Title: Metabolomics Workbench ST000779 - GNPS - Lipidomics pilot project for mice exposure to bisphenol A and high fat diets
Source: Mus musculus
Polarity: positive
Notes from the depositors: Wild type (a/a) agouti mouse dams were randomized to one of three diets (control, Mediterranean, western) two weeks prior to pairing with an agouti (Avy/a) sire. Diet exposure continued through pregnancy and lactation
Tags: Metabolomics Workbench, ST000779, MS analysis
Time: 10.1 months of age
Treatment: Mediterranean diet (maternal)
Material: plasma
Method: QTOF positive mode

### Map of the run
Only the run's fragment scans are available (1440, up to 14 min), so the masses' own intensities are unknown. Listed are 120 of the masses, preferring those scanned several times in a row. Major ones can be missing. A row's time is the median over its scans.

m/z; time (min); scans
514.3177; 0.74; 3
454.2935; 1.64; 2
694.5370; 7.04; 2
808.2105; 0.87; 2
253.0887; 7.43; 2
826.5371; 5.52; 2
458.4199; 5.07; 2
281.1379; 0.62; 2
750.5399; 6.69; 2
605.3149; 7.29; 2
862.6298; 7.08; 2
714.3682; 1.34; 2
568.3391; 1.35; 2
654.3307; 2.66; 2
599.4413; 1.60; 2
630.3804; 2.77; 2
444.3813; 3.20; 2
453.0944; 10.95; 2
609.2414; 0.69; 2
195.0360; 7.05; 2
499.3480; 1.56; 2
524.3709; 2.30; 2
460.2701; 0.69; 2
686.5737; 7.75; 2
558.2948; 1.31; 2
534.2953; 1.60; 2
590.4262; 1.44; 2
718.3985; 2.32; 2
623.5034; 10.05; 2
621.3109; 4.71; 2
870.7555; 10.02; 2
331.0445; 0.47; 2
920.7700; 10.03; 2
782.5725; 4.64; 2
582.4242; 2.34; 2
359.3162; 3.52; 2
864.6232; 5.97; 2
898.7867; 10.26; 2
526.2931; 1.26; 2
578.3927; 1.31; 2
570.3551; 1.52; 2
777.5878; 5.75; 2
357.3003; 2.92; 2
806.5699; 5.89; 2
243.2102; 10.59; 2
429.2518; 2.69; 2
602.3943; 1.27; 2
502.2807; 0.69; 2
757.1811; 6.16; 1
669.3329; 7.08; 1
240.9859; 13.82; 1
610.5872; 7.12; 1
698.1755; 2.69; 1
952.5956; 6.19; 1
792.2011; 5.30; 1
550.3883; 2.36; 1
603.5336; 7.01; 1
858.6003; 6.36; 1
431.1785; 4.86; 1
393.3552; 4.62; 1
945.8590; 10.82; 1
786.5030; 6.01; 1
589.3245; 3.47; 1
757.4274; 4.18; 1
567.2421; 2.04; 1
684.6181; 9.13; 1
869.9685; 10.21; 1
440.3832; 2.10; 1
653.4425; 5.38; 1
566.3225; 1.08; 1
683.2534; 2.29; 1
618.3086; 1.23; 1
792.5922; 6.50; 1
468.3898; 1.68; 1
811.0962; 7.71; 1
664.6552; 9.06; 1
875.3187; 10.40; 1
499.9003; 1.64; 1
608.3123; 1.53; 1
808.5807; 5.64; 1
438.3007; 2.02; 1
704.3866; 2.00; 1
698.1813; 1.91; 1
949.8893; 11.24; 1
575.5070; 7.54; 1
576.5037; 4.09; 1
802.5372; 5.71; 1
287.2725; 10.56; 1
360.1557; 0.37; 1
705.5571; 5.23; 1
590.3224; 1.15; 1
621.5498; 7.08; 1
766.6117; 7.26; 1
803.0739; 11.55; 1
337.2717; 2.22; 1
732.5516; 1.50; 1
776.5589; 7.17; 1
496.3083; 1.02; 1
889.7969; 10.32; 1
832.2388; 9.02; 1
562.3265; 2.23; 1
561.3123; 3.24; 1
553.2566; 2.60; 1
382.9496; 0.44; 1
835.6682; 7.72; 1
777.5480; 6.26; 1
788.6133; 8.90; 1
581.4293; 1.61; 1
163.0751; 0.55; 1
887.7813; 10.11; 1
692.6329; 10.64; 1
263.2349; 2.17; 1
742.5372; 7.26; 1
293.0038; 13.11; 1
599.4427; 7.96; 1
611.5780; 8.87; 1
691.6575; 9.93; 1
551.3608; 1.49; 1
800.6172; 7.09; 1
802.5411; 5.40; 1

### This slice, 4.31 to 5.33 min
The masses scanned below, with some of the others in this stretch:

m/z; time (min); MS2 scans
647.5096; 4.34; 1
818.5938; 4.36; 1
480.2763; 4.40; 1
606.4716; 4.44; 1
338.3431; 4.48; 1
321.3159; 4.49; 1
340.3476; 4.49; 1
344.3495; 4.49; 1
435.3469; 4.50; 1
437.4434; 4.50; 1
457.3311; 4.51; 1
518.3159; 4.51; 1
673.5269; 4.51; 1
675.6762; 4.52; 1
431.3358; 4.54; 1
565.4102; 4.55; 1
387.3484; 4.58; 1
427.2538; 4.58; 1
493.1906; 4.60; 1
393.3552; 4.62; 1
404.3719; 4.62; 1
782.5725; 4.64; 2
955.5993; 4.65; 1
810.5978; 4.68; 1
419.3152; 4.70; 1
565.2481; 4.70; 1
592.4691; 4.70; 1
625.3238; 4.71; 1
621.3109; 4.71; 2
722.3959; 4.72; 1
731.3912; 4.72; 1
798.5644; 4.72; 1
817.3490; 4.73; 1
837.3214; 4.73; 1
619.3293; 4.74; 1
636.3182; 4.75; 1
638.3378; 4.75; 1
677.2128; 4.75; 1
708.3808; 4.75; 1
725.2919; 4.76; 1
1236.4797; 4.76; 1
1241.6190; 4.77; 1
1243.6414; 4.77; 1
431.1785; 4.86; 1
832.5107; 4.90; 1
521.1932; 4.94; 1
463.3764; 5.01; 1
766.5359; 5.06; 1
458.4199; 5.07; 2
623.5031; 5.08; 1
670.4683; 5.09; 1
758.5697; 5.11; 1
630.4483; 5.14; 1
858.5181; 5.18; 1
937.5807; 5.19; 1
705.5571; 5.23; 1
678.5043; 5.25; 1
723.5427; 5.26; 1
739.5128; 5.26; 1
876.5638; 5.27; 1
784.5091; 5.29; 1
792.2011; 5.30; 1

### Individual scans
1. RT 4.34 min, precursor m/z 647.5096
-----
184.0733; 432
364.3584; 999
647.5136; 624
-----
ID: C35H72N2O6P+; most likely C35H71N2O6P as [M+H]+. No structure assigned.
Peak assignments:
647.5136 C35H72N2O6P+ precursor
364.3584 C24H46NO+
184.0733 C5H15NO4P+

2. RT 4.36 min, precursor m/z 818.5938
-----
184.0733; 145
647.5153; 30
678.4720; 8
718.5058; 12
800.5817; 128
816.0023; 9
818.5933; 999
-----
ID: C44H85NO10P+; most likely C44H84NO10P as [M+H]+. No structure assigned. Likely class: Glycerophospholipids.
Peak assignments:
818.5933 C44H85NO10P+ precursor
800.5817 C44H83NO9P+
718.5058 C38H73NO9P+
678.4720 C35H69NO9P+
647.5153 C39H69NO6+•
184.0733 C5H15NO4P+

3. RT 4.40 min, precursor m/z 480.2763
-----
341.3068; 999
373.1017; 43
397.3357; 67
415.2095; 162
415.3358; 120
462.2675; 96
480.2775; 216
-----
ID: Formula candidates: C26H42NO5S+ 0.60. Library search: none.

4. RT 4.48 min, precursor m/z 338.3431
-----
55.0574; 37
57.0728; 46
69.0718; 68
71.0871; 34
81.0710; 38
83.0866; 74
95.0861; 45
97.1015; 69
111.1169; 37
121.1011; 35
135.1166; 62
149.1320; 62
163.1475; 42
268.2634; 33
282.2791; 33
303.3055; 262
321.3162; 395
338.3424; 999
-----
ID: [M+H]+ of FA 22:1 amide, C22H43NO; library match, given at the level the spectrum supports.
Peak assignments:
338.3424 C22H44NO+ precursor
321.3162 C22H41O+
303.3055 C22H39+
163.1475 C12H19+
149.1320 C11H17+
135.1166 C10H15+
121.1011 C9H13+
111.1169 C8H15+
97.1015 C7H13+
95.0861 C7H11+
83.0866 C6H11+
81.0710 C6H9+

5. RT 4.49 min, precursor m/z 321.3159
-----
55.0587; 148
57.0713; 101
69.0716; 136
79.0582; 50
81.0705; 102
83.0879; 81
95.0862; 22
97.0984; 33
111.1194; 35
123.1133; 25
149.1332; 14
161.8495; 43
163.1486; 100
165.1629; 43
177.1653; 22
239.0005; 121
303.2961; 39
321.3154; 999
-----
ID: Appears at about the same time as scan 4, and together they fit one molecule, C22H43NO, as [M+H]+ there and [M+H-NH3]+ here. So this ion is probably C22H41O+.

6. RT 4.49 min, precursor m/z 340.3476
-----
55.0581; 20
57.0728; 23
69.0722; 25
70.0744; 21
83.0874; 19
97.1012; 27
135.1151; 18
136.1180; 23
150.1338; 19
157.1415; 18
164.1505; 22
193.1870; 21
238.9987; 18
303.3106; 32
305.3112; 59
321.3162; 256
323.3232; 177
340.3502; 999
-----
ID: Precursor loses NH3 to 323.3232, H2O + NH3 to 305.3112. Fragments with one fitting formula: 97.1012 C7H13+. No confident formula. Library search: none.

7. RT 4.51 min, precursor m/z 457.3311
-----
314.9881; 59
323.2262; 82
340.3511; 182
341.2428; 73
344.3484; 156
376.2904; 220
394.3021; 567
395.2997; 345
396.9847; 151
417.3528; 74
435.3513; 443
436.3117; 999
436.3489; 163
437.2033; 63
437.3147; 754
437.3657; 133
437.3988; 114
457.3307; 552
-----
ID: Best ion formula, uncertain: C27H46NaO4+. Another ion of the same compound would help confirm this. Some main peaks are unassigned, so the spectrum may be mixed.

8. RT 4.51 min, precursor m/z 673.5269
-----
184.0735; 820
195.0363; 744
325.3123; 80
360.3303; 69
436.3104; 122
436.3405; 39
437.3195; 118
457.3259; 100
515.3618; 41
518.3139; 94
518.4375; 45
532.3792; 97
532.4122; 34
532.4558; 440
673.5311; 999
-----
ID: Lipid: SM 32:2;O2 (C37H73N2O6P, [M+H]+).
Peak assignments:
673.5311 C37H74N2O6P+ precursor
532.4122 C29H59NO5P+
532.3792 C28H55NO6P+
518.4375 C29H61NO4P+
515.3618 C27H52N2O5P+
325.3123 C21H41O2+
184.0735 C5H15NO4P+

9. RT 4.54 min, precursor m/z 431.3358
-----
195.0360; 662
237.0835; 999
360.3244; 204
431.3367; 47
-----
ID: Best ion formula, uncertain: C24H47O6+. Some main peaks are unassigned, so the spectrum may be mixed.

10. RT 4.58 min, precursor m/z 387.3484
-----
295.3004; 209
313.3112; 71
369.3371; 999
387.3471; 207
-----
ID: The ion is C23H47O4+.
Peak assignments:
387.3471 C23H47O4+ precursor
369.3371 C23H45O3+
313.3112 C20H41O2+
295.3004 C20H39O+

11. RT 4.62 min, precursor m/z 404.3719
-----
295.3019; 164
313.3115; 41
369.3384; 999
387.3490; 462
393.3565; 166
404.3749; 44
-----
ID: A weak lead: MG 20:0, C23H46O4, [M+NH4]+.
Peak assignments:
404.3749 C23H50NO4+ precursor
387.3490 C23H47O4+
369.3384 C23H45O3+
313.3115 C20H41O2+
295.3019 C20H39O+

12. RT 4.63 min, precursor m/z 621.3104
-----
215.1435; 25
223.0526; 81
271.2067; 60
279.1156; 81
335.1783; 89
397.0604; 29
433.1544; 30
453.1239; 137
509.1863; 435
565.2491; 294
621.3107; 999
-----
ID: C33H51O7P2+; most likely C33H50O7P2 as [M+H]+. No structure assigned.
Peak assignments:
621.3107 C33H51O7P2+ precursor
565.2491 C29H43O7P2+
509.1863 C25H35O7P2+
453.1239 C21H27O7P2+
433.1544 C19H31O7P2+
397.0604 C17H19O7P2+
271.2067 C19H27O+
223.0526 C11H12O3P+
215.1435 C15H19O+

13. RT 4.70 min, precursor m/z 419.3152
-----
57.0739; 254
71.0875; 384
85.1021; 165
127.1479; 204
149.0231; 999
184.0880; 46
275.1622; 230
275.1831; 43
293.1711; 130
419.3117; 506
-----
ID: Level 2: Bis(3,5,5-trimethylhexyl) phthalate | C26H42O4 | [M+H]+ | CC(CCOC(=O)c1ccccc1C(=O)OCCC(C)CC(C)(C)C)CC(C)(C)C Could also be Diisononyl phthalate (CC(C)CCCCCCOC(=O)c1ccccc1C(=O)OCCCCCCC(C)C).
Peak assignments:
419.3117 C26H43O4+ precursor
149.0231 C8H5O3+
127.1479 C9H19+
85.1021 C6H13+

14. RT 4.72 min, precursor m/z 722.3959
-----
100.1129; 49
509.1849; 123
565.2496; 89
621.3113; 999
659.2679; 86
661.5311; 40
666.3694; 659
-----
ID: Formula candidates: C34H60NO15+ 0.28. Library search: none.

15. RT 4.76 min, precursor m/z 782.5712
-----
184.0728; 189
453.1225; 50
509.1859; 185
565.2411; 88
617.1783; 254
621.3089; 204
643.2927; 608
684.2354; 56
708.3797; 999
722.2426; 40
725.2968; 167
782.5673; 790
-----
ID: Best ion formula, uncertain: C44H81NO8P+. Some main peaks are unassigned, so the spectrum may be mixed.

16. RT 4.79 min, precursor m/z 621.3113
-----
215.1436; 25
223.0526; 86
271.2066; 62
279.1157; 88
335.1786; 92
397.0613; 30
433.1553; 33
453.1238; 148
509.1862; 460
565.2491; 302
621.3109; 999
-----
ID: C33H51O7P2+; most likely C33H50O7P2 as [M+H]+. No structure assigned.
Peak assignments:
621.3109 C33H51O7P2+ precursor
565.2491 C29H43O7P2+
509.1862 C25H35O7P2+
453.1238 C21H27O7P2+
433.1553 C19H31O7P2+
397.0613 C17H19O7P2+
271.2066 C19H27O+
223.0526 C11H12O3P+
215.1436 C15H19O+

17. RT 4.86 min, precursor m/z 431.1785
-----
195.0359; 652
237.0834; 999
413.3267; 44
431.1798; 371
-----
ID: Best ion formula, uncertain: C26H27N2O2S+.
Possible structures for C26H26N2O2S [M+H]+ (probability):
CC(C)(C)c1ccc2oc(-c3ccc(-c4nc5cc(C(C)(C)C)ccc5o4)s3)nc2c1: 0.46
CC1(C)CCN2CCC(C)(C)c3c2c1cc1cc(-c2nc4ccccc4s2)c(=O)oc31: 0.08
something else: 0.46
Peak assignments:
431.1798 C26H27N2O2S+ precursor
237.0834 C12H15NO2S+•
195.0359 C9H9NO2S+•

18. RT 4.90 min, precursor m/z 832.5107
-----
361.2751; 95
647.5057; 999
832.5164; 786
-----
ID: Lipid: PS 40:8 (C46H74NO10P, [M+H]+). Only the total of carbons and double bonds is known.
Peak assignments:
832.5164 C46H75NO10P+ precursor
361.2751 C23H37O3+

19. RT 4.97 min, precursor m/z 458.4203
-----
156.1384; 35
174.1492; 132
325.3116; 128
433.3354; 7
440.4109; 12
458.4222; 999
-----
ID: The ion is C27H56NO4+.
Peak assignments:
458.4222 C27H56NO4+ precursor
440.4109 C27H54NO3+
325.3116 C21H41O2+
174.1492 C9H20NO2+
156.1384 C9H18NO+

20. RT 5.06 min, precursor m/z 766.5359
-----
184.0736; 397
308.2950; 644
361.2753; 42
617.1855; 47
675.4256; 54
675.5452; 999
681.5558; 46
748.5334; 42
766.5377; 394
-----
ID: C43H77NO8P+; most likely C43H76NO8P as [M+H]+. No structure assigned.
Peak assignments:
766.5377 C43H77NO8P+ precursor
748.5334 C43H75NO7P+
361.2753 C23H37O3+
308.2950 C20H38NO+
184.0736 C5H15NO4P+

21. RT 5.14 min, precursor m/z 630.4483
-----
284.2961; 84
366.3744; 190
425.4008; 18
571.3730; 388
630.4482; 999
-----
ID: C32H66NNaO7P+; most likely C32H66NO7P as [M+Na]+. No structure assigned.
Peak assignments:
630.4482 C32H66NNaO7P+ precursor
571.3730 C29H57NaO7P+
425.4008 C27H53O3+
366.3744 C24H48NO+
284.2961 C18H38NO+

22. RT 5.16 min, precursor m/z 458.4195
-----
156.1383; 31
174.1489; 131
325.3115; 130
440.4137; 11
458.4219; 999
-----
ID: C27H56NO4+; most likely C27H55NO4 as [M+H]+. No structure assigned.
Possible structures for C27H55NO4 [M+H]+ (probability):
CCCCCCCCCCCCCCCCCC(=O)OC(C)CN(CC(C)O)CC(C)O (in silico): 0.10
something else: 0.90
Peak assignments:
458.4219 C27H56NO4+ precursor
440.4137 C27H54NO3+
325.3115 C21H41O2+
174.1489 C9H20NO2+
156.1383 C9H18NO+

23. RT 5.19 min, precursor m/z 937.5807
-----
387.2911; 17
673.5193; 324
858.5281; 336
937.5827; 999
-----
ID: A weak lead: PI 42:7, C51H85O13P, [M+H]+.
Peak assignments:
937.5827 C51H86O13P+ precursor
858.5281 C45H79O13P+•
387.2911 C25H39O3+

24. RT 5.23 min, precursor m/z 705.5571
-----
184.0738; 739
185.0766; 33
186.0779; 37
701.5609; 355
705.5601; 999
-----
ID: C38H78N2O7P+; most likely C38H77N2O7P as [M+H]+. No structure assigned.
Peak assignments:
705.5601 C38H78N2O7P+ precursor
184.0738 C5H15NO4P+

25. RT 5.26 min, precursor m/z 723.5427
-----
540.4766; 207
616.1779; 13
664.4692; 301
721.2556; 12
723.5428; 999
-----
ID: A weak lead: SM 34:2;O2, C39H77N2O6P, [M+Na]+.
Peak assignments:
723.5428 C39H77N2NaO6P+ precursor
664.4692 C36H68NNaO6P+

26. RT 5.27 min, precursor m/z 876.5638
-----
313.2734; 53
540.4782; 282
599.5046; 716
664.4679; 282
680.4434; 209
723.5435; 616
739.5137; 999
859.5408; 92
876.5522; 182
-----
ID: Formula only (level 4): ion C45H83NO13P+; adduct uncertain.
Peak assignments:
876.5522 C45H83NO13P+ precursor
739.5137 C38H76O11P+
723.5435 C42H75O9+
680.4434 C38H65O8P+•
599.5046 C39H67O4+
540.4782 C36H62NO2+
313.2734 C19H37O3+

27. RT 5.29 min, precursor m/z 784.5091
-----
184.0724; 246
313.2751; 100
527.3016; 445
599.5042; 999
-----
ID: Lipid: PS 36:4 (C42H74NO10P, [M+H]+).
Peak assignments:
599.5042 C39H67O4+
313.2751 C19H37O3+

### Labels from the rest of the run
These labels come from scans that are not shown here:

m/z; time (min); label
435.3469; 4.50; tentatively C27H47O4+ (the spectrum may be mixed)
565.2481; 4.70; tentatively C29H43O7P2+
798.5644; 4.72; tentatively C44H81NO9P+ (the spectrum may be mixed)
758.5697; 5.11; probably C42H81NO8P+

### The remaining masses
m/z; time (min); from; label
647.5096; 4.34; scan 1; probably C35H71N2O6P [M+H]+
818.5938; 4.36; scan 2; probably C44H84NO10P [M+H]+
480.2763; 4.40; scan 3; no label
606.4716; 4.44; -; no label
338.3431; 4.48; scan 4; putatively FA 22:1 amide, C22H43NO [M+H]+, usually a lab contaminant
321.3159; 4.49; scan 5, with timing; probably [M+H-NH3]+ of the molecule that gives 338.3431 (putatively FA 22:1 amide), usually a lab contaminant
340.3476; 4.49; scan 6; no label
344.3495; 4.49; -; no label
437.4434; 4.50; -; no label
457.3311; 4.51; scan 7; tentatively C27H46NaO4+ (the spectrum may be mixed)
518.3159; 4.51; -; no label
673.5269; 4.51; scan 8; SM 32:2;O2, C37H73N2O6P [M+H]+
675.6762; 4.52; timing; probably [2M+H]+ of the molecule that gives 338.3431 (putatively FA 22:1 amide), usually a lab contaminant
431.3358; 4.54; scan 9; tentatively C24H47O6+ (the spectrum may be mixed)
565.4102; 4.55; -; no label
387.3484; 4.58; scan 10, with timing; probably [M+H]+ of the molecule that gives 404.3719 (tentatively MG 20:0)
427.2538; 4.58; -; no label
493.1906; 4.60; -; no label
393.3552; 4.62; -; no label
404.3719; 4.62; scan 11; tentatively MG 20:0, C23H46O4 [M+NH4]+
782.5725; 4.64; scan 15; tentatively C44H81NO8P+ (the spectrum may be mixed)
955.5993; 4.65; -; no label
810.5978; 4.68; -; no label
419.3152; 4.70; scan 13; putatively Bis(3,5,5-trimethylhexyl) phthalate or an isomer, C26H42O4 [M+H]+, usually a lab contaminant
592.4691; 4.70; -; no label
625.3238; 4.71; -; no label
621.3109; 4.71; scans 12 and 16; probably C33H50O7P2 [M+H]+
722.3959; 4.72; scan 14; no label
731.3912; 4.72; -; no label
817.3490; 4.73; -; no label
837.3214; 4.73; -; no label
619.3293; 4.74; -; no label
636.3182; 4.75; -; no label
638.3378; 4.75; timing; probably [M+NH4]+ of the molecule that gives 621.3109 (C33H50O7P2)
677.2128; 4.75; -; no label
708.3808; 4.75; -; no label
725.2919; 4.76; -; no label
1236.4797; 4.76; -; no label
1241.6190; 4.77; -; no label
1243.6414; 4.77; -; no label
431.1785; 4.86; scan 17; tentatively C26H27N2O2S+
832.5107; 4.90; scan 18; PS 40:8, C46H74NO10P [M+H]+
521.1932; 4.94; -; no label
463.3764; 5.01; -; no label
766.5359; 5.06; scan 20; probably C43H76NO8P [M+H]+
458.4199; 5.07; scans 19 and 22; probably C27H55NO4 [M+H]+
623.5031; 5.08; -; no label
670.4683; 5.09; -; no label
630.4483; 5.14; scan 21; probably C32H66NO7P [M+Na]+
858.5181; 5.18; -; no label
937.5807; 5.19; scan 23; tentatively PI 42:7, C51H85O13P [M+H]+
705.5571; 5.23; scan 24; probably C38H77N2O7P [M+H]+
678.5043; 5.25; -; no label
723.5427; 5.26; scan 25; tentatively SM 34:2;O2, C39H77N2O6P [M+Na]+
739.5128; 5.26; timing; probably [M+K]+ of the molecule that gives 723.5427 (tentatively SM 34:2;O2)
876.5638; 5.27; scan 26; C45H83NO13P+
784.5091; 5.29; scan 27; PS 36:4, C42H74NO10P [M+H]+
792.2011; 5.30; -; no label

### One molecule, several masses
- At 4.48 min, 3 masses probably come from one molecule, putatively FA 22:1 amide (C22H43NO), usually a lab contaminant: 338.3431 [M+H]+, 675.6762 [2M+H]+ and 321.3159 [M+H-NH3]+.
- At 4.62 min, 2 masses probably come from one molecule, tentatively MG 20:0 (C23H46O4): 404.3719 [M+NH4]+ and 387.3484 [M+H]+.
- At 4.71 min, 2 masses probably come from one molecule, C33H50O7P2: 621.3109 [M+H]+ and 638.3378 [M+NH4]+.
- At 5.26 min, 2 masses probably come from one molecule, tentatively SM 34:2;O2 (C39H77N2O6P): 723.5427 [M+Na]+ and 739.5128 [M+K]+.